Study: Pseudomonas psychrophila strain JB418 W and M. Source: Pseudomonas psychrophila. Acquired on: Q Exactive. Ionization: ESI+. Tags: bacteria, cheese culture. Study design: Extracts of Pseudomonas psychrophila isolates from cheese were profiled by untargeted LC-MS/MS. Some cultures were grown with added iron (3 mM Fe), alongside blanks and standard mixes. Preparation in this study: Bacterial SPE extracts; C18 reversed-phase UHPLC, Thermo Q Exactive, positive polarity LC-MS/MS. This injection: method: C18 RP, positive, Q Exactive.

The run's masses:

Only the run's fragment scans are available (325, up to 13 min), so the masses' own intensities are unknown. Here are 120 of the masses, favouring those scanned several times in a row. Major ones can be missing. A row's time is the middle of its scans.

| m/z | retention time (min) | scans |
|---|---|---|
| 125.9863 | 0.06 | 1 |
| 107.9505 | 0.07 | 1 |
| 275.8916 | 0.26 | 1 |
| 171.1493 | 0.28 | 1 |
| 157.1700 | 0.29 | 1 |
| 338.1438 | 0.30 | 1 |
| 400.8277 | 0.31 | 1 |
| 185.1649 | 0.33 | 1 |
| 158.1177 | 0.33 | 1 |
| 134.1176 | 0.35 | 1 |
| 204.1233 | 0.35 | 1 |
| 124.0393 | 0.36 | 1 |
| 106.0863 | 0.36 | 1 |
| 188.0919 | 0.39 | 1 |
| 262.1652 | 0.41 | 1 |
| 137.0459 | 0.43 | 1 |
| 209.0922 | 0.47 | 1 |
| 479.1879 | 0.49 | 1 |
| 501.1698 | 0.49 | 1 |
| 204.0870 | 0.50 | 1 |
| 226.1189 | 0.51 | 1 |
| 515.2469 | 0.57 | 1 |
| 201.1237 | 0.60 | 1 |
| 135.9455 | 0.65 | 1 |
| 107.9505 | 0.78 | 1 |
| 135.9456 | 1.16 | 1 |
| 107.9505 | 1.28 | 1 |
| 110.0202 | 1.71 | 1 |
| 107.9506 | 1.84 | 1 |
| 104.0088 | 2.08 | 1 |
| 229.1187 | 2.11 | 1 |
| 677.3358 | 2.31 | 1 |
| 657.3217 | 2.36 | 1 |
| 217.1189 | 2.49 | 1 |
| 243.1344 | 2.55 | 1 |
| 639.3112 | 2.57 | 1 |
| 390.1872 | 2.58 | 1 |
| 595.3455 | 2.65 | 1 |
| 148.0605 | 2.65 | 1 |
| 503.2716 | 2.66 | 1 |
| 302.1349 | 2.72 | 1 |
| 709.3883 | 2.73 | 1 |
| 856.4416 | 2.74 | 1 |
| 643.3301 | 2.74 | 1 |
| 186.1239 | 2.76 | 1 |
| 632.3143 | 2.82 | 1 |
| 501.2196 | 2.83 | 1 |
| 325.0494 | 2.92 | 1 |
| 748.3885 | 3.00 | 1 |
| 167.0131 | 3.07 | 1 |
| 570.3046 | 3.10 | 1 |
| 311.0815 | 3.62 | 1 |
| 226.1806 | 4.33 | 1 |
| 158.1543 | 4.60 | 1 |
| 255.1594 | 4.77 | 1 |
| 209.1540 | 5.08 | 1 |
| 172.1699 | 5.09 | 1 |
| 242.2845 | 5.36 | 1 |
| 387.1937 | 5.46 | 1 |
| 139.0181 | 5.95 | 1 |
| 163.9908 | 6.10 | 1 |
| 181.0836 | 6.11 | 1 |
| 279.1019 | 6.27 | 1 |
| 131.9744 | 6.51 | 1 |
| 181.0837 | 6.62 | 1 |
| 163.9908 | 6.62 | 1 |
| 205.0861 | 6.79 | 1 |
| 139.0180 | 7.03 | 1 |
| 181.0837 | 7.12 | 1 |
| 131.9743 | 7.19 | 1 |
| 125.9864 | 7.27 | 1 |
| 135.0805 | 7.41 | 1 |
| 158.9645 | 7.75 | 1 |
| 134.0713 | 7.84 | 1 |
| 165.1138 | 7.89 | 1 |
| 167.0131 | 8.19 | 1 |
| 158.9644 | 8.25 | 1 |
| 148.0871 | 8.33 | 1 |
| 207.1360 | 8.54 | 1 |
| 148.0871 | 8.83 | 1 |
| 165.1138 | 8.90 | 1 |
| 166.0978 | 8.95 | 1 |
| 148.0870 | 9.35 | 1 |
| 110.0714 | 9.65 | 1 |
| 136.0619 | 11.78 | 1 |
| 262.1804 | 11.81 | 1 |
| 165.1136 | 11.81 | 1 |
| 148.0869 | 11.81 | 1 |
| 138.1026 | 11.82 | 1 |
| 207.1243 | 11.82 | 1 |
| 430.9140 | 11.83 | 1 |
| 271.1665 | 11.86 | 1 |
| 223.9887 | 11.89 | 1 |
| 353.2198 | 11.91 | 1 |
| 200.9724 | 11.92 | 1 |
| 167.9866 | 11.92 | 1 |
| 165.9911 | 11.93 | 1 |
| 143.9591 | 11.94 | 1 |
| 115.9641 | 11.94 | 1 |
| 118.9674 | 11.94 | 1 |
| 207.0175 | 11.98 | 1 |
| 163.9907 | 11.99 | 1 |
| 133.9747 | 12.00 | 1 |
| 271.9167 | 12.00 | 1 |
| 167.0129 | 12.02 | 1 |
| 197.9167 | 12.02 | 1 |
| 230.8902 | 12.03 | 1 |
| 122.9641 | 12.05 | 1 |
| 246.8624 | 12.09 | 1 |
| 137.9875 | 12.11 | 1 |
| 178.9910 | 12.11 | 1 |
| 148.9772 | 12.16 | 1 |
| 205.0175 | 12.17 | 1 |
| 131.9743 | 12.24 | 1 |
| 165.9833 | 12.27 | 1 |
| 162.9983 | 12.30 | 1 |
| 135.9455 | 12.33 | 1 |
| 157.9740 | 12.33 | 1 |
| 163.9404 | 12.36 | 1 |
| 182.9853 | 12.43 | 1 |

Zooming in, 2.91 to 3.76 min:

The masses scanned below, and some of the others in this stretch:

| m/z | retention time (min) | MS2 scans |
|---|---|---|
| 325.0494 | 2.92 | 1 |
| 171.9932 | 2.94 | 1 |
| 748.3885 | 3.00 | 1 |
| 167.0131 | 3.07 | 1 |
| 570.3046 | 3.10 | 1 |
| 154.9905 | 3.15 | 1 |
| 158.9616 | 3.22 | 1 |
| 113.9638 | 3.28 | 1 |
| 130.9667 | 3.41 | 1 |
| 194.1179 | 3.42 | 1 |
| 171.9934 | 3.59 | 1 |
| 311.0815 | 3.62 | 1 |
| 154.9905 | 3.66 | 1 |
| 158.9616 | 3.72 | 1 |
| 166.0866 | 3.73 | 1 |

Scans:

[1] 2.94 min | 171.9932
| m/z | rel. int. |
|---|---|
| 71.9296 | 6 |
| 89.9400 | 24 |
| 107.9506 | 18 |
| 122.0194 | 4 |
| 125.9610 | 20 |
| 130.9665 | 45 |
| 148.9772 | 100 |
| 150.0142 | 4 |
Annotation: Reads as inorganic or metal-containing ion. Estimated probability 0.80.

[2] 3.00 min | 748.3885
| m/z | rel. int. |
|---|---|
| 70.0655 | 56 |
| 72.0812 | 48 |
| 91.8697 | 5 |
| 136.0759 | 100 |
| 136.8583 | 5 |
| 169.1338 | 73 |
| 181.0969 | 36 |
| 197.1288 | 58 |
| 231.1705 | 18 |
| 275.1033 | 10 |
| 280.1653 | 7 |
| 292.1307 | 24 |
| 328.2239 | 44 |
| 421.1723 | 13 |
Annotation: Tentatively CC(C)CC(NC(=O)C(NC(=O)C1CCCN1C(=O)C(CCC(=O)O)NC(=O)C(CCC(N)=O)NC(=O)C(N)Cc1ccc(O)cc1)C(C)C)C(=O)O or a related isomer (C35H53N7O11, [M+H]+). Estimated probability 0.54. Class: Carboxylic acids and derivatives.
Peaks: 292.1307 C15H14N7+ | 280.1653 C14H22N3O3+ | 275.1033 C14H15N2O4+ | 231.1705 C11H23N2O3+ | 197.1288 C10H17N2O2+ | 181.0969 C9H13N2O2+ | 169.1338 C9H17N2O+ | 136.0759 C8H10NO+ | 72.0812 C4H10N+ | 70.0655 C4H8N+

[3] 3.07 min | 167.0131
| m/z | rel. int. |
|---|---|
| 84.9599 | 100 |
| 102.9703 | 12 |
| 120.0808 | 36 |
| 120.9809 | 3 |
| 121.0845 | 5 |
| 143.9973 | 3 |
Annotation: Reads as calcium adduct ion (CaC5H7N2O2+). Estimated probability 0.86.

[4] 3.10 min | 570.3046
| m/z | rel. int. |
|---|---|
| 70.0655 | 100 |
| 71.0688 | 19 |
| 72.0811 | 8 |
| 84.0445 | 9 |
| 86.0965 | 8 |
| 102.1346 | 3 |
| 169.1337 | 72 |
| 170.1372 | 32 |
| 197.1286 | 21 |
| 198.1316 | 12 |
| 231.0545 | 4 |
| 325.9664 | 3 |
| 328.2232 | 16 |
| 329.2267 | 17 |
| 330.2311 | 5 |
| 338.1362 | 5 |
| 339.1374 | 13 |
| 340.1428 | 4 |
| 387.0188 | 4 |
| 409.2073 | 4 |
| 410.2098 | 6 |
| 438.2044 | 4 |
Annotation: Not annotated.

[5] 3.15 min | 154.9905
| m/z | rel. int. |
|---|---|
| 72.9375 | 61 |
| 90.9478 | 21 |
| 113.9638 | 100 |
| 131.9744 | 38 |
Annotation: Reads as inorganic or metal-containing ion. Estimated probability 0.80.

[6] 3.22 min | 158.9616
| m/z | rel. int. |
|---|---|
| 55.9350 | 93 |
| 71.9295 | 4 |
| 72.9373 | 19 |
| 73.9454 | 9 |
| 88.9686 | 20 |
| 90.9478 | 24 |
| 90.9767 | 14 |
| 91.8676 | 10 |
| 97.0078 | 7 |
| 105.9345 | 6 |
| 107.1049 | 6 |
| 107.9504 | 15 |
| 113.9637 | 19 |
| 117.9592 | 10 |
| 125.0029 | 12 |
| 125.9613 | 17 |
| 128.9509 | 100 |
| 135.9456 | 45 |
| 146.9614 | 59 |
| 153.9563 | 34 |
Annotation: Reads as salt cluster ion. Estimated probability 0.80.

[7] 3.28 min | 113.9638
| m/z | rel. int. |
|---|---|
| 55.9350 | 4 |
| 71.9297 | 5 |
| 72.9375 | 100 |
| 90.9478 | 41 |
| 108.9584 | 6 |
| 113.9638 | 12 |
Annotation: Reads as inorganic or metal-containing ion. Estimated probability 0.80.

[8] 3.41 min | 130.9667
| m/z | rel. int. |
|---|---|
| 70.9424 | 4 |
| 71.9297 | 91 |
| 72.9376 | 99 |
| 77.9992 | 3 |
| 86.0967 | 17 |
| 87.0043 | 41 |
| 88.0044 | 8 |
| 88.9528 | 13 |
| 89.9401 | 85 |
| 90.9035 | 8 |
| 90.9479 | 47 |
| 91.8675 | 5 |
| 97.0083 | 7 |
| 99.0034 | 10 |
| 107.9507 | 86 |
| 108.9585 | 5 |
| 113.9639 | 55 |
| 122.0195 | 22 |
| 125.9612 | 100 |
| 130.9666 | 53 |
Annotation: Reads as iron adduct ion (FeC2H5NO2+). Estimated probability 0.97.

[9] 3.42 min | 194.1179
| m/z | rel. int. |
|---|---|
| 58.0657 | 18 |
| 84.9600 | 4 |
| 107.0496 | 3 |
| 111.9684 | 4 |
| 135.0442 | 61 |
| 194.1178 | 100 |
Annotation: Tentatively (4-carboxyphenyl)methyl-trimethylazanium, C[N+](C)(C)Cc1ccc(C(=O)O)cc1 (C11H16NO2, [M]+). Estimated probability 0.58.
Structure candidates for C11H16NO2 [M]+, most likely first: 58% (4-carboxyphenyl)methyl-trimethylazanium, C[N+](C)(C)Cc1ccc(C(=O)O)cc1 | 6% (3-carboxyphenyl)methyl-trimethylazanium, C[N+](C)(C)Cc1cccc(C(=O)O)c1 | 36% other
Peaks: 194.1178 precursor | 135.0442 C8H7O2+ (loss of C3H9N) | 107.0496 C7H7O+ (loss of C4H9NO) | 58.0657 C3H8N+

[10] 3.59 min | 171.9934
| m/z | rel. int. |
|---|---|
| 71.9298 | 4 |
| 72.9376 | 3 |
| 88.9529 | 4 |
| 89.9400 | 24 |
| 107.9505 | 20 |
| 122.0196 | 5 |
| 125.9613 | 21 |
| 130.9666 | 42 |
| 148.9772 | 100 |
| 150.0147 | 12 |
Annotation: Reads as inorganic or metal-containing ion. Estimated probability 0.80.

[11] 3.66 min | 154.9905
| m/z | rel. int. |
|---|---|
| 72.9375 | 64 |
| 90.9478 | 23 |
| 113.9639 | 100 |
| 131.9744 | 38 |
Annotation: Reads as inorganic or metal-containing ion. Estimated probability 0.80.

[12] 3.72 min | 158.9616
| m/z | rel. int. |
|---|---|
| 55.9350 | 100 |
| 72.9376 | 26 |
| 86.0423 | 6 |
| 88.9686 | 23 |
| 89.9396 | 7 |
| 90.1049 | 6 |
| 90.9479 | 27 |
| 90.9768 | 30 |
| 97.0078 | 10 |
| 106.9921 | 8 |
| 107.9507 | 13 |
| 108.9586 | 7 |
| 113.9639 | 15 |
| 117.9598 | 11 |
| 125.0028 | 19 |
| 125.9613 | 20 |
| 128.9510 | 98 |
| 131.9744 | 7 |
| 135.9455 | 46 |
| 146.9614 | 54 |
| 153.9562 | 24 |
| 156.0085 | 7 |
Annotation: Reads as salt cluster ion. Estimated probability 0.80.

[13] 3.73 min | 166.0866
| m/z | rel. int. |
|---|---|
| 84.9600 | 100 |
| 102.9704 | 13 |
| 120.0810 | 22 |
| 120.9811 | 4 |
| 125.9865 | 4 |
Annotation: Ion formula C9H12NO2+; adduct and structure open. Some main peaks are unassigned, so the spectrum may be mixed.

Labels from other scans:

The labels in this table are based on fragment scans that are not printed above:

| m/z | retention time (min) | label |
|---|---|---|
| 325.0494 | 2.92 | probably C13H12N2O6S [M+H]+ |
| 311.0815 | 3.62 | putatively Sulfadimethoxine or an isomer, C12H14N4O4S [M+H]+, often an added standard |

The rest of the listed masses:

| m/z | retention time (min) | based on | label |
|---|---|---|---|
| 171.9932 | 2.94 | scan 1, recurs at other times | probably an inorganic or metal-containing ion (perhaps background, or a peak's tail) |
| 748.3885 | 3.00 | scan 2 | tentatively CC(C)CC(NC(=O)C(NC(=O)C1CCCN1C(=O)C(CCC(=O)O)NC(=O)C(CCC(N)=O)NC(=O)C(N)Cc1ccc(O)cc1)C(C)C)C(=O)O or an isomer, C35H53N7O11 [M+H]+ |
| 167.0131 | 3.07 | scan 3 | probably a calcium adduct ion |
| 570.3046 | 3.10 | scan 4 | no label |
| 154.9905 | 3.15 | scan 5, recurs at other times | probably an inorganic or metal-containing ion (perhaps background, or a peak's tail) |
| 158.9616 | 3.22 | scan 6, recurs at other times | probably a salt cluster ion (perhaps background, or a peak's tail) |
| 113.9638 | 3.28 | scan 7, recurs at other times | probably an inorganic or metal-containing ion (perhaps background, or a peak's tail) |
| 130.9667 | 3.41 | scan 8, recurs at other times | probably an iron adduct ion (perhaps background, or a peak's tail) |
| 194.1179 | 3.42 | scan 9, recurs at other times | tentatively (4-carboxyphenyl)methyl-trimethylazanium, C11H16NO2 [M]+, usually a lab contaminant (perhaps background, or a peak's tail) |
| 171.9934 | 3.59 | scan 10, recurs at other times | probably an inorganic or metal-containing ion (perhaps background, or a peak's tail) |
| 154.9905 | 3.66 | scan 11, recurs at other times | probably an inorganic or metal-containing ion (perhaps background, or a peak's tail) |
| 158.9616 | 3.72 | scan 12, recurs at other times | probably a salt cluster ion (perhaps background, or a peak's tail) |
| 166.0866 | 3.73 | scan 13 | probably C9H12NO2+ (the spectrum may be mixed) |